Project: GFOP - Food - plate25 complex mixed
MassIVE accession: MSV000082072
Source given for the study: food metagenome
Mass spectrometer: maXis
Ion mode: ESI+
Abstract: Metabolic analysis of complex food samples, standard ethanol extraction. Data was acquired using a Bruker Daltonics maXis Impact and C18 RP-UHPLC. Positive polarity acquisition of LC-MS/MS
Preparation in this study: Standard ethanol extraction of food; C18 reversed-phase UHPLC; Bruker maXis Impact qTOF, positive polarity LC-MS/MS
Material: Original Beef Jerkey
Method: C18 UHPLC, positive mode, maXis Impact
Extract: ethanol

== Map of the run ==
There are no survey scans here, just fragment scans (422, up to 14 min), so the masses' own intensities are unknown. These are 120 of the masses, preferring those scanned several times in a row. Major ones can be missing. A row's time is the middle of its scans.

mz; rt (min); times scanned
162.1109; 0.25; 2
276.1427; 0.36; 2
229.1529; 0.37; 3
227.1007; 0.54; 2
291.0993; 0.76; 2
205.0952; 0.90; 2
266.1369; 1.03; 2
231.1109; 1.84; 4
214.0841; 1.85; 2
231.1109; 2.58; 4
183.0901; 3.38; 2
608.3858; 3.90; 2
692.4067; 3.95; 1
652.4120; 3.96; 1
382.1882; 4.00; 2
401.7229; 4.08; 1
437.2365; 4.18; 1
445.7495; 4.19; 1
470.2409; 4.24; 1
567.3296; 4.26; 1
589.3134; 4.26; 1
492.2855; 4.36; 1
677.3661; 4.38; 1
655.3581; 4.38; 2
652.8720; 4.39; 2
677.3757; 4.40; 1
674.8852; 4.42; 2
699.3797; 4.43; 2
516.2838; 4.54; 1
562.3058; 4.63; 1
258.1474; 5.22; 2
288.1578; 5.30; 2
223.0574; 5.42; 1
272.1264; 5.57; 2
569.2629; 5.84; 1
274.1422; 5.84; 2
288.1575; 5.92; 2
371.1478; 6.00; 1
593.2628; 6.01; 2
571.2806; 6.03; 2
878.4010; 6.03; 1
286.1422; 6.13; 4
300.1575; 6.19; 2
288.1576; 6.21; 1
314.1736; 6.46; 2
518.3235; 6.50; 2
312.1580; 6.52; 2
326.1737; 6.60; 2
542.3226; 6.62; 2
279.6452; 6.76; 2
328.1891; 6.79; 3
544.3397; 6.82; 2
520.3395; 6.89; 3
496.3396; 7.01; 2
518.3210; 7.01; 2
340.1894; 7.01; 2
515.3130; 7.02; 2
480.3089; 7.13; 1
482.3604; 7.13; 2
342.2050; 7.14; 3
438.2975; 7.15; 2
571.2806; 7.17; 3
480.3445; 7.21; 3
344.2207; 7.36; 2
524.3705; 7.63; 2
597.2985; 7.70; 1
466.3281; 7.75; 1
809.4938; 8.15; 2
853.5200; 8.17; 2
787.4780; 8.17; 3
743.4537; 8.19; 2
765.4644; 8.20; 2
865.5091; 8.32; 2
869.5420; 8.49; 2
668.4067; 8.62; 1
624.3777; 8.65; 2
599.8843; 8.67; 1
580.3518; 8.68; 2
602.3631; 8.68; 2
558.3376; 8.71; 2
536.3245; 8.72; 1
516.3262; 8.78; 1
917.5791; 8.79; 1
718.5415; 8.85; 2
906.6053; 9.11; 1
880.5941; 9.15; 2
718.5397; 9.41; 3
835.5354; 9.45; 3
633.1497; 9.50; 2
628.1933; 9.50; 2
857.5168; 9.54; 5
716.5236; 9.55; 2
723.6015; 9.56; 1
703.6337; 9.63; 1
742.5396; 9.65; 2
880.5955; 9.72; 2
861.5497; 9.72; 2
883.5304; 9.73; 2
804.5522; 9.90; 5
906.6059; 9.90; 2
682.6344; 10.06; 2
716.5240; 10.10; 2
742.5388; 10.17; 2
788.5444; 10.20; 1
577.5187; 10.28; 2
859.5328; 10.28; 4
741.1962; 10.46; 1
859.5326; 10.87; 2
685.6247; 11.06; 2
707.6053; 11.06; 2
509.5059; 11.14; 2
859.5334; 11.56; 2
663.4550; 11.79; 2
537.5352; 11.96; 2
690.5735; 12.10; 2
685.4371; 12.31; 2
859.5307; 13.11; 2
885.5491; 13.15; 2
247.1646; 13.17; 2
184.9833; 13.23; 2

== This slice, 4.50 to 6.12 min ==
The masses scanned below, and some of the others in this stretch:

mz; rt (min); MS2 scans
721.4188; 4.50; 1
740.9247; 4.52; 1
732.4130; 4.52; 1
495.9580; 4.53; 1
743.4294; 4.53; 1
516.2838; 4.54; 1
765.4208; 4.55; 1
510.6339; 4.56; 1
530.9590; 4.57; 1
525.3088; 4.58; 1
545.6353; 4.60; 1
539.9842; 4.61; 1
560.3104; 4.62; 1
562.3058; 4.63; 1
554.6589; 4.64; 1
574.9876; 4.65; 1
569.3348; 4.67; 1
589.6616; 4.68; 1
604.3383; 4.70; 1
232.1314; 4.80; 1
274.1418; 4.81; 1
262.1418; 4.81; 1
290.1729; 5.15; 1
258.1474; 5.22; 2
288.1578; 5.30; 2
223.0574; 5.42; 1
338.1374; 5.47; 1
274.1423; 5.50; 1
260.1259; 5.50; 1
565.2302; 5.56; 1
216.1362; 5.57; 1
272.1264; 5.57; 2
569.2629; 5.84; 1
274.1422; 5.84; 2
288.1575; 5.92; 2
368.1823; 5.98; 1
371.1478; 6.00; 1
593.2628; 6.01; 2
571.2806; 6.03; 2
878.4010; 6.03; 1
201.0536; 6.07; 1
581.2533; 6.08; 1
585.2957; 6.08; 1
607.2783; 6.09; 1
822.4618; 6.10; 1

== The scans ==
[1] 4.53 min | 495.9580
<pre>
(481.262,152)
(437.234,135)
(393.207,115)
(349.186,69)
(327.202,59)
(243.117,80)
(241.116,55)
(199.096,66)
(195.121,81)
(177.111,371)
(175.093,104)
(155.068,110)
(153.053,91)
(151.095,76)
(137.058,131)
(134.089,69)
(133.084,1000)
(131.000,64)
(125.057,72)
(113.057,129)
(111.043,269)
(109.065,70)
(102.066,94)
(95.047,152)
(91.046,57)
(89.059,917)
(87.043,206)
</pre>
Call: Small ions: 89.059 C4H9O2+, 87.043 C4H7O2+. Commonly read as 89.059 (polyethylene glycol unit), though other structures fit.

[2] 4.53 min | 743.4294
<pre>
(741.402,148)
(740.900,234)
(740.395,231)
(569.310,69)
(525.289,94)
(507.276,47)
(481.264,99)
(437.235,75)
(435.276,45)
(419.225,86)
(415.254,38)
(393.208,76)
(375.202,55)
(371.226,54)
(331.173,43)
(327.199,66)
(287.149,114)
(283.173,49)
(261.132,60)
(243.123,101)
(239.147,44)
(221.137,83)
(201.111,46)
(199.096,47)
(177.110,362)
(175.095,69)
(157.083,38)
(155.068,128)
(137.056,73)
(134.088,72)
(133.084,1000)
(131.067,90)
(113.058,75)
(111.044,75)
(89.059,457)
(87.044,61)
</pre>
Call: Small ions: 89.059 C4H9O2+, 87.044 C4H7O2+. Commonly read as 89.059 (polyethylene glycol unit), though other structures fit.

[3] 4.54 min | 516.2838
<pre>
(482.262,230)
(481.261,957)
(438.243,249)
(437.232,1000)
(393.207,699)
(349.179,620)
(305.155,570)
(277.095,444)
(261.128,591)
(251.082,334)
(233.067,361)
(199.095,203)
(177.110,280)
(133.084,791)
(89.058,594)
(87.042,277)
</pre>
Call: Small ions: 89.058 C4H9O2+, 87.042 C4H7O2+. Commonly read as 89.058 (polyethylene glycol unit), though other structures fit. Formula candidates: C25H42NO10+ 0.09.

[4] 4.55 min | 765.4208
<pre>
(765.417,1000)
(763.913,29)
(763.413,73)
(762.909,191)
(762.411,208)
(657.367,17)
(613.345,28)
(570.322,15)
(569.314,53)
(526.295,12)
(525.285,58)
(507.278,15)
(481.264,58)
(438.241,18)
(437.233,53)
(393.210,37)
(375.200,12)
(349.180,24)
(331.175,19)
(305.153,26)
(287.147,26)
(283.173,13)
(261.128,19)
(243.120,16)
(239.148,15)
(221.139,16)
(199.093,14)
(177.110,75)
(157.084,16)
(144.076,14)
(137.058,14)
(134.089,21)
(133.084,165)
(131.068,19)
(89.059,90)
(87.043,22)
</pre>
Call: Small ions: 89.059 C4H9O2+, 87.043 C4H7O2+. Commonly read as 89.059 (polyethylene glycol unit), though other structures fit.

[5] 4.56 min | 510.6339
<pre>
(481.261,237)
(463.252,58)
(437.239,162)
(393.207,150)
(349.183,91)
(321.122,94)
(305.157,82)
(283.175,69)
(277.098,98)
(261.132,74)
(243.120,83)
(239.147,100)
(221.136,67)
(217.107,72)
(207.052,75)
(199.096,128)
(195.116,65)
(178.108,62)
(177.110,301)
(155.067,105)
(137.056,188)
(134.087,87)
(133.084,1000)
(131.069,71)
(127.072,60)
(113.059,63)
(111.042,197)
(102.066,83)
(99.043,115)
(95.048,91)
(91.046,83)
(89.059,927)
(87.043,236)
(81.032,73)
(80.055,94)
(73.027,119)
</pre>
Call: Small ions: 89.059 C4H9O2+, 87.043 C4H7O2+, 73.027 C3H5O2+. Commonly read as 89.059 (polyethylene glycol unit), though other structures fit.

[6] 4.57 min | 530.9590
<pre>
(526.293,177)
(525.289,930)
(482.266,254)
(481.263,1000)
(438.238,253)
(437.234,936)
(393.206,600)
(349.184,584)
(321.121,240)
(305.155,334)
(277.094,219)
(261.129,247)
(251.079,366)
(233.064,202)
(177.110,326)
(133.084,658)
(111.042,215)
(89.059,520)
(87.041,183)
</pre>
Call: Small ions: 89.059 C4H9O2+, 87.041 C4H7O2+. Commonly read as 89.059 (polyethylene glycol unit), though other structures fit.

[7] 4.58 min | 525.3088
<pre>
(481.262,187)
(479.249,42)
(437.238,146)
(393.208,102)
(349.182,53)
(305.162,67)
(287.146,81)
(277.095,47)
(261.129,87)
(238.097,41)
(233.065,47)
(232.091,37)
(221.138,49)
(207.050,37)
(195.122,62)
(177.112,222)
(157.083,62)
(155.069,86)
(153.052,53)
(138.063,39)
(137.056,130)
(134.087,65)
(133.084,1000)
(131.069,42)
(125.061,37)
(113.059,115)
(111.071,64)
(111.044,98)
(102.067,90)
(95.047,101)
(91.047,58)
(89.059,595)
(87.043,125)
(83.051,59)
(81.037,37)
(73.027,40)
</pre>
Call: Small ions: 89.059 C4H9O2+, 87.043 C4H7O2+. Commonly read as 89.059 (polyethylene glycol unit), though other structures fit.

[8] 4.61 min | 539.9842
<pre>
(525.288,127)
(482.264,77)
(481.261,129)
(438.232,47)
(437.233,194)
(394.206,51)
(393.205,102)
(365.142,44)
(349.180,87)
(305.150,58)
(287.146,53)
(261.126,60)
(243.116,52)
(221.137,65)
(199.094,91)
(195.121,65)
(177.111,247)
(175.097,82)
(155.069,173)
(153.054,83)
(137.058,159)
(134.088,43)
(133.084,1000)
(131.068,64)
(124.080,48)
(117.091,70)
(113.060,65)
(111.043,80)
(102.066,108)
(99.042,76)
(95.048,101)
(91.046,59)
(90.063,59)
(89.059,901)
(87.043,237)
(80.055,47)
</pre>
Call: Small ions: 89.059 C4H9O2+, 87.043 C4H7O2+. Commonly read as 89.059 (polyethylene glycol unit), though other structures fit.

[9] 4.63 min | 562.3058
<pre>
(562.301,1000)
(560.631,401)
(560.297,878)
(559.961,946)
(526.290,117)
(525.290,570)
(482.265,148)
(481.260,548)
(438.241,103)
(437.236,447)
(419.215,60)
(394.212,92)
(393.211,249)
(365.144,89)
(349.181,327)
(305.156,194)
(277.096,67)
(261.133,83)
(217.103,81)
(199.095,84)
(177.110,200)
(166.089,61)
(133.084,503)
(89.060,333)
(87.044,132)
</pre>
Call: Small ions: 89.060 C4H9O2+, 87.044 C4H7O2+. Commonly read as 89.060 (polyethylene glycol unit), though other structures fit.

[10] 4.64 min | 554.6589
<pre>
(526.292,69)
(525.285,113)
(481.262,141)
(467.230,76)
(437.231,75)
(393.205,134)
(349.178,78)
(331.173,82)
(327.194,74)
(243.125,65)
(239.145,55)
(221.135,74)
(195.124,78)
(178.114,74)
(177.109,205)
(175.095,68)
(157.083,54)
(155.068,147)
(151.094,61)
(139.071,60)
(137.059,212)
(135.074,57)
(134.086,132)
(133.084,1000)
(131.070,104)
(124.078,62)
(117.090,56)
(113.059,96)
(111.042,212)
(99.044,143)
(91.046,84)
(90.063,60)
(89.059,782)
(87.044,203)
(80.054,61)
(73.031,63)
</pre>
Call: Small ions: 89.059 C4H9O2+, 87.044 C4H7O2+. Commonly read as 89.059 (polyethylene glycol unit), though other structures fit.

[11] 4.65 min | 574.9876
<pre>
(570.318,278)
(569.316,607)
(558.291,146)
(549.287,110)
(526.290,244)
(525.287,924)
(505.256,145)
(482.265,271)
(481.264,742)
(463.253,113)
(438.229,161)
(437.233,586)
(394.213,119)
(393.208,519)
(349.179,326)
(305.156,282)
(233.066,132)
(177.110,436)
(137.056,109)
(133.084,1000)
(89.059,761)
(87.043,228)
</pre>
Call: Small ions: 89.059 C4H9O2+, 87.043 C4H7O2+. Commonly read as 89.059 (polyethylene glycol unit), though other structures fit.

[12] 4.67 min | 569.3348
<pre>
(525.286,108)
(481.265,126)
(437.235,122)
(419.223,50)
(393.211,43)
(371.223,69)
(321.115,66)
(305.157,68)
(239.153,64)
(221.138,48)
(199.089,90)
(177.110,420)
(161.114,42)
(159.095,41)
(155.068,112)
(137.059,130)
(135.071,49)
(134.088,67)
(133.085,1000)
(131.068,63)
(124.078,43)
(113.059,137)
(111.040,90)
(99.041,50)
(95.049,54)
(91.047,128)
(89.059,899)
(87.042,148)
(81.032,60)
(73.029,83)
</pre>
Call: Small ions: 89.059 C4H9O2+, 87.042 C4H7O2+, 73.029 C3H5O2+. Commonly read as 89.059 (polyethylene glycol unit), though other structures fit.

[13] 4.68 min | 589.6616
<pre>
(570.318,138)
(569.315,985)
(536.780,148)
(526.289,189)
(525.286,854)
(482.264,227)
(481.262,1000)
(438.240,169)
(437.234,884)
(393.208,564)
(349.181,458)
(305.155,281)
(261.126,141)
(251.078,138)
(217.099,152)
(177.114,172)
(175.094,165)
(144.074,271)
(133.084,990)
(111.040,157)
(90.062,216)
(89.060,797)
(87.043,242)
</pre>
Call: Small ions: 89.060 C4H9O2+, 87.043 C4H7O2+. Commonly read as 89.060 (polyethylene glycol unit), though other structures fit.

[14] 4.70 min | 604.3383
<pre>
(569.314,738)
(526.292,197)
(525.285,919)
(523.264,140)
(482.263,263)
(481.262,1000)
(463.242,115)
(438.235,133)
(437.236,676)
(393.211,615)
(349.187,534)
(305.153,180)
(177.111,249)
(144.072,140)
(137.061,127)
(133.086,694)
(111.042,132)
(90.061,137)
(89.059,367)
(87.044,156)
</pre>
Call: Precursor loses C6H6 to 526.292. Small ions: 89.059 C4H9O2+, 87.044 C4H7O2+. Commonly read as 89.059 (polyethylene glycol unit), though other structures fit.

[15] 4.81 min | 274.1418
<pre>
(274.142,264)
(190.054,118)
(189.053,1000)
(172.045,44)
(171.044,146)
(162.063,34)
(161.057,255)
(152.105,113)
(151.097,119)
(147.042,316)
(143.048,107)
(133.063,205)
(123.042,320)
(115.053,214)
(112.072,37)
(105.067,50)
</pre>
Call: [M+H]+ of C16H19NO3; best candidate, uncertain: O=C(C=CC=Cc1ccc(O)c(O)c1)N1CCCCC1.
Peaks: 115.053: C9H7+; 123.042: C7H7O2+; 133.063: C9H9O+; 143.048: C10H7O+; 147.042: C9H7O2+; 152.105: C9H14NO+; 161.057: C10H9O2+; 171.044: C11H7O2+; 189.053: C11H9O3+; 274.142: precursor
Candidates for C16H19NO3 [M+H]+, with the chance of each: 65% O=C(C=CC=Cc1ccc(O)c(O)c1)N1CCCCC1; 3% O=C(C=CC=Cc1cccc(O)c1O)N1CCCCC1 (in silico); 32% something else

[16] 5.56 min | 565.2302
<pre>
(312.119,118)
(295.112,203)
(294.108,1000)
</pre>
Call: Ion formula probably C32H34N2NaO6+.

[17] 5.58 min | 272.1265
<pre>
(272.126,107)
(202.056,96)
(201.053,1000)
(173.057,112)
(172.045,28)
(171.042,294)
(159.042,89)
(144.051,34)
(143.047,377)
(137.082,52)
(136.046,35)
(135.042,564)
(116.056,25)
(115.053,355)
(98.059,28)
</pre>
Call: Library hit: Piperyline; C16H17NO3; [M+H]+; O=C(C=CC=Cc1ccc2c(c1)OCO2)N1CCCC1.
Peaks: 98.059: C5H8NO+; 115.053: C9H7+; 135.042: C8H7O2+; 143.047: C10H7O+; 159.042: C10H7O2+; 171.042: C11H7O2+; 173.057: C11H9O2+; 201.053: C12H9O3+; 272.126: precursor

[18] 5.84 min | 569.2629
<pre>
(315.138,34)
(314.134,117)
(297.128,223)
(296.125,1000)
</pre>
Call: Ion formula probably C32H38N2NaO6+.

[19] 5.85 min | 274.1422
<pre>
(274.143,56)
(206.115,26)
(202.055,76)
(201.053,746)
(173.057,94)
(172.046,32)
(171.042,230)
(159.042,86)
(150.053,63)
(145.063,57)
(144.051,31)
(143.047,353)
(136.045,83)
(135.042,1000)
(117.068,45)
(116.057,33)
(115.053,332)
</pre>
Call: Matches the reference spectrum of Piperlonguminine. Formula C16H19NO3, ion [M+H]+, structure CC(C)CNC(=O)C=CC=Cc1ccc2c(c1)OCO2.
Peaks: 115.053: C9H7+; 117.068: C9H9+; 135.042: C8H7O2+; 143.047: C10H7O+; 145.063: C10H9O+; 150.053: C8H8NO2+; 159.042: C10H7O2+; 171.042: C11H7O2+; 173.057: C11H9O2+; 201.053: C12H9O3+; 206.115: C12H16NO2+; 274.143: precursor

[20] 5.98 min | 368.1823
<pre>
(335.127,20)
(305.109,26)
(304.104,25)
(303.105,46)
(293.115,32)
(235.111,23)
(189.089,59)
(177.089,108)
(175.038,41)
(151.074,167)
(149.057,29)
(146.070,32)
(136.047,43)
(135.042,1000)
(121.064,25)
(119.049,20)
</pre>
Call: Ion formula probably C22H26NO4+.
Peaks: 135.042: C8H7O2+; 151.074: C9H11O2+; 175.038: C10H7O3+; 177.089: C11H13O2+; 189.089: C12H13O2+

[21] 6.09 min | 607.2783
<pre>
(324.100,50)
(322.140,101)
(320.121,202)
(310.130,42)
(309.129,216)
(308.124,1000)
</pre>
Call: Ion C35H40N2NaO6+, likely [M+Na]+ of C35H40N2O6; structure open. Likely class: Benzodioxoles. This ion alone may not settle the call.
Peaks: 324.100: C22H14NO2+

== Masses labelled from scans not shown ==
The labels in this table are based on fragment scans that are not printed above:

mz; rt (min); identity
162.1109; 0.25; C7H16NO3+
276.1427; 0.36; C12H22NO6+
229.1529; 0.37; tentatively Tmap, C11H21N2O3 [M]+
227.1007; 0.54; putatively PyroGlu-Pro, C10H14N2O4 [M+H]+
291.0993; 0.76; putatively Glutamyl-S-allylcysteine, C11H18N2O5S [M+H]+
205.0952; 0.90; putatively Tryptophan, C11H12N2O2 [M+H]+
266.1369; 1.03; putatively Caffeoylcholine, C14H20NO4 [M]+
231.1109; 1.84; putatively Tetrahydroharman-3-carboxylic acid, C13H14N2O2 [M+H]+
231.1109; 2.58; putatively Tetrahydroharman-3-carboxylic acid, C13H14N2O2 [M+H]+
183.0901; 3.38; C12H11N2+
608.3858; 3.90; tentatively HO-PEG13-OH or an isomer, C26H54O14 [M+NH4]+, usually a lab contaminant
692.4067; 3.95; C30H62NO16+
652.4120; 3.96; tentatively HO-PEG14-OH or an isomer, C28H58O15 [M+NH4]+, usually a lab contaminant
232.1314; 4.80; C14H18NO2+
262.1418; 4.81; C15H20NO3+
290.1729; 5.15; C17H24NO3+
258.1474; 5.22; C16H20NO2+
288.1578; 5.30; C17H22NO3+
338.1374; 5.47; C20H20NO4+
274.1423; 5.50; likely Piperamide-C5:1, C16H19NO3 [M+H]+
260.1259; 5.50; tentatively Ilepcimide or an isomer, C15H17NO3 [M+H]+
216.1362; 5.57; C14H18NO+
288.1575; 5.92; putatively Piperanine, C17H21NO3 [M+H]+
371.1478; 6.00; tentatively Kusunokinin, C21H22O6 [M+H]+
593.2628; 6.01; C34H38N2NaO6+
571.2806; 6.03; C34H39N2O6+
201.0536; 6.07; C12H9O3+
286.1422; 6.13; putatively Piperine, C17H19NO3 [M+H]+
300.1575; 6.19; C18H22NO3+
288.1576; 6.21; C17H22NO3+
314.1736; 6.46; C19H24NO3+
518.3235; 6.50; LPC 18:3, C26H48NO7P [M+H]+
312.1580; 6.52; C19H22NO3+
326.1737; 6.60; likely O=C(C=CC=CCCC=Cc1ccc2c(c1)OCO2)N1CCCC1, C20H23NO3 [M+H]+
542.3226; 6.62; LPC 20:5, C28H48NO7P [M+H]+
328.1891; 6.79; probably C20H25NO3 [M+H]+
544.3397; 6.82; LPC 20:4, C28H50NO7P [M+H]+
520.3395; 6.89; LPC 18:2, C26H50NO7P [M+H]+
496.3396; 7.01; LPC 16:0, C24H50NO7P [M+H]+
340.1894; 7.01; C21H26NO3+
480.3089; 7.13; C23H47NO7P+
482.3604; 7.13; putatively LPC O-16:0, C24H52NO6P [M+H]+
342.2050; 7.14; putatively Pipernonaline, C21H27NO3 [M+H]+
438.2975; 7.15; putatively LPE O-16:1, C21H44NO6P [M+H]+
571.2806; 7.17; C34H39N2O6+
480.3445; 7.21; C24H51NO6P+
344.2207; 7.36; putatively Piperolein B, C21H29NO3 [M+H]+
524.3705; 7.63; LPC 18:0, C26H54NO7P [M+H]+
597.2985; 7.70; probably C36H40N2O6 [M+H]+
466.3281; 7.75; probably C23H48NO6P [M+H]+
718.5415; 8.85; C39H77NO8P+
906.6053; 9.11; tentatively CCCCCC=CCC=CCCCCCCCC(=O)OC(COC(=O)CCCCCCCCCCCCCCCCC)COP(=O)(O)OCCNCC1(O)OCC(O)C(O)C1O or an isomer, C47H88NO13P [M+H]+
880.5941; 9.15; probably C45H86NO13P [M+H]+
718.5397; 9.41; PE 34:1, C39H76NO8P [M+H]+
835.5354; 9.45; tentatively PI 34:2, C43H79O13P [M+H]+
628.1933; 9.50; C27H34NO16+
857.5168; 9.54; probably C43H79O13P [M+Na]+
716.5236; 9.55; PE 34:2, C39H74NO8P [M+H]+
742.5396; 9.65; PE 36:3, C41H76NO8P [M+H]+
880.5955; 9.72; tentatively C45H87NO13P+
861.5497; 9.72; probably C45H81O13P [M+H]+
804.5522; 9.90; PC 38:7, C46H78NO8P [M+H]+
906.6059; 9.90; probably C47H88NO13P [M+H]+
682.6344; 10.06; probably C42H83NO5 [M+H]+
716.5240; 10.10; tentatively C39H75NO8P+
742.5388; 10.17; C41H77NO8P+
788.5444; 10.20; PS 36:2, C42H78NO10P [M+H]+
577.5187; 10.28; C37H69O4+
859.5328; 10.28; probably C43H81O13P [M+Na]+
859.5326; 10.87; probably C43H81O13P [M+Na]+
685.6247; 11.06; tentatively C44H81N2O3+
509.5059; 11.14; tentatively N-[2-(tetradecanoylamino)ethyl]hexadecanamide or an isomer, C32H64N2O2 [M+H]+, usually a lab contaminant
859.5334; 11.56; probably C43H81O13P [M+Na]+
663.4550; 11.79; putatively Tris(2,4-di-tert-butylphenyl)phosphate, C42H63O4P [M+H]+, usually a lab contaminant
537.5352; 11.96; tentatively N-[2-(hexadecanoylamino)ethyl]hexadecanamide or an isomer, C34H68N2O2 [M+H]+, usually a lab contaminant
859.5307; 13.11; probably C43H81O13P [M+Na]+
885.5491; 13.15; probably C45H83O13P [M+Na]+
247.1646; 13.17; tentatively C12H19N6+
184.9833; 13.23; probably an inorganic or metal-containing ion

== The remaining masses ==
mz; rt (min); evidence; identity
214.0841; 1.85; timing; probably [M+H-NH3]+ of the molecule that gives 231.1109 (putatively Tetrahydroharman-3-carboxylic acid)
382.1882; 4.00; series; probably an ethoxylated polymer, in a series with steps of C2H4O
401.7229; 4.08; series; probably an ethoxylated polymer, in a series with steps of C2H4O
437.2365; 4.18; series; probably an ethoxylated polymer, in a series with steps of C2H4O
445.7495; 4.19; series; probably an ethoxylated polymer, in a series with steps of C2H4O
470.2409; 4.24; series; probably an ethoxylated polymer, in a series with steps of C2H4O
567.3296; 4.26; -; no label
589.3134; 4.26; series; probably an ethoxylated polymer, in a series with steps of C2H4O
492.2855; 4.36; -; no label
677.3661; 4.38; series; probably an ethoxylated polymer, in a series with steps of C2H4O
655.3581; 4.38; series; probably an ethoxylated polymer, in a series with steps of C2H4O
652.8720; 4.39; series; probably an ethoxylated polymer, in a series with steps of C2H4O
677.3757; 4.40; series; probably an ethoxylated polymer, in a series with steps of C2H4O
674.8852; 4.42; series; probably an ethoxylated polymer, in a series with steps of C2H4O
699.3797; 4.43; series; probably an ethoxylated polymer, in a series with steps of C2H4O
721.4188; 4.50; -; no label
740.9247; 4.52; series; probably an ethoxylated polymer, in a series with steps of C2H4O
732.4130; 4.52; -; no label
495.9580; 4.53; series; probably an ethoxylated polymer, in a series with steps of C2H4O
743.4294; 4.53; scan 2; no label
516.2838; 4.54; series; probably an ethoxylated polymer, in a series with steps of C2H4O
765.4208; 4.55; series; probably an ethoxylated polymer, in a series with steps of C2H4O
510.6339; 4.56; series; probably an ethoxylated polymer, in a series with steps of C2H4O
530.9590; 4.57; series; probably an ethoxylated polymer, in a series with steps of C2H4O
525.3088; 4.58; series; probably an ethoxylated polymer, in a series with steps of C2H4O
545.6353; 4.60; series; probably an ethoxylated polymer, in a series with steps of C2H4O
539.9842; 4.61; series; probably an ethoxylated polymer, in a series with steps of C2H4O
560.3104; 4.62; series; probably an ethoxylated polymer, in a series with steps of C2H4O
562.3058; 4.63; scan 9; no label
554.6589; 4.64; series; probably an ethoxylated polymer, in a series with steps of C2H4O
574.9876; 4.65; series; probably an ethoxylated polymer, in a series with steps of C2H4O
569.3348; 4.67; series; probably an ethoxylated polymer, in a series with steps of C2H4O
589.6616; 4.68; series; probably an ethoxylated polymer, in a series with steps of C2H4O
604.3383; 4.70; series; probably an ethoxylated polymer, in a series with steps of C2H4O
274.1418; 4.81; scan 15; tentatively O=C(C=CC=Cc1ccc(O)c(O)c1)N1CCCCC1, C16H19NO3 [M+H]+
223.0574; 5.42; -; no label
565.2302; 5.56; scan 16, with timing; probably [2M+Na]+ of the molecule that gives 272.1264 (putatively Piperyline)
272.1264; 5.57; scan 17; putatively Piperyline, C16H17NO3 [M+H]+
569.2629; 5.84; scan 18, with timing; probably [2M+Na]+ of the molecule that gives 274.1422 (putatively Piperlonguminine)
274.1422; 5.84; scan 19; putatively Piperlonguminine, C16H19NO3 [M+H]+
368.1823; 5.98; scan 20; tentatively C22H26NO4+
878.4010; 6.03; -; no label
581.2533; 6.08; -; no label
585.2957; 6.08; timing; probably [M+H]+ of the molecule that gives 607.2783 (C35H40N2O6)
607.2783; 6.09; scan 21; probably C35H40N2O6 [M+Na]+
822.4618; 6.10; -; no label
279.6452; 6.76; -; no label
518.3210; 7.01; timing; probably [M+Na]+ of the molecule that gives 496.3396 (LPC 16:0)
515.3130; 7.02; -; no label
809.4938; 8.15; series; probably an ethoxylated polymer, in a series with steps of C2H4O
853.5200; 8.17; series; probably an ethoxylated polymer, in a series with steps of C2H4O
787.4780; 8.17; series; probably an ethoxylated polymer, in a series with steps of C2H4O
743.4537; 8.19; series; probably an ethoxylated polymer, in a series with steps of C2H4O
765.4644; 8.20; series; probably an ethoxylated polymer, in a series with steps of C2H4O
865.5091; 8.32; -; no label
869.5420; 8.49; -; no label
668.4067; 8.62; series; probably an ethoxylated polymer, in a series with steps of C2H4O
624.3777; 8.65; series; probably an ethoxylated polymer, in a series with steps of C2H4O
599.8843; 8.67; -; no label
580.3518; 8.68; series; probably an ethoxylated polymer, in a series with steps of C2H4O
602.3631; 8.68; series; probably an ethoxylated polymer, in a series with steps of C2H4O
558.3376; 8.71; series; probably an ethoxylated polymer, in a series with steps of C2H4O
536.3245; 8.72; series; probably an ethoxylated polymer, in a series with steps of C2H4O
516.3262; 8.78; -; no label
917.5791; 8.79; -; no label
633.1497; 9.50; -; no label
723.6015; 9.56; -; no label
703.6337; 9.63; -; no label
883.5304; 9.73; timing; probably [M+Na]+ of the molecule that gives 861.5497 (C45H81O13P)
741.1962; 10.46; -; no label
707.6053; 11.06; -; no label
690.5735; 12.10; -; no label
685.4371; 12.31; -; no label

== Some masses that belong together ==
- At 1.84 min, 2 masses probably come from one molecule, putatively Tetrahydroharman-3-carboxylic acid (C13H14N2O2): 231.1109 [M+H]+ and 214.0841 [M+H-NH3]+.
- At 5.57 min, 2 masses probably come from one molecule, putatively Piperyline (C16H17NO3): 272.1264 [M+H]+ and 565.2302 [2M+Na]+.
- At 5.84 min, 2 masses probably come from one molecule, putatively Piperlonguminine (C16H19NO3): 274.1422 [M+H]+ and 569.2629 [2M+Na]+.
- At 6.09 min, 2 masses probably come from one molecule, C35H40N2O6: 607.2783 [M+Na]+ and 585.2957 [M+H]+.
- At 7.01 min, 2 masses probably come from one molecule, LPC 16:0 (C24H50NO7P): 496.3396 [M+H]+ and 518.3210 [M+Na]+.
- At 9.72 min, 2 masses probably come from one molecule, C45H81O13P: 861.5497 [M+H]+ and 883.5304 [M+Na]+.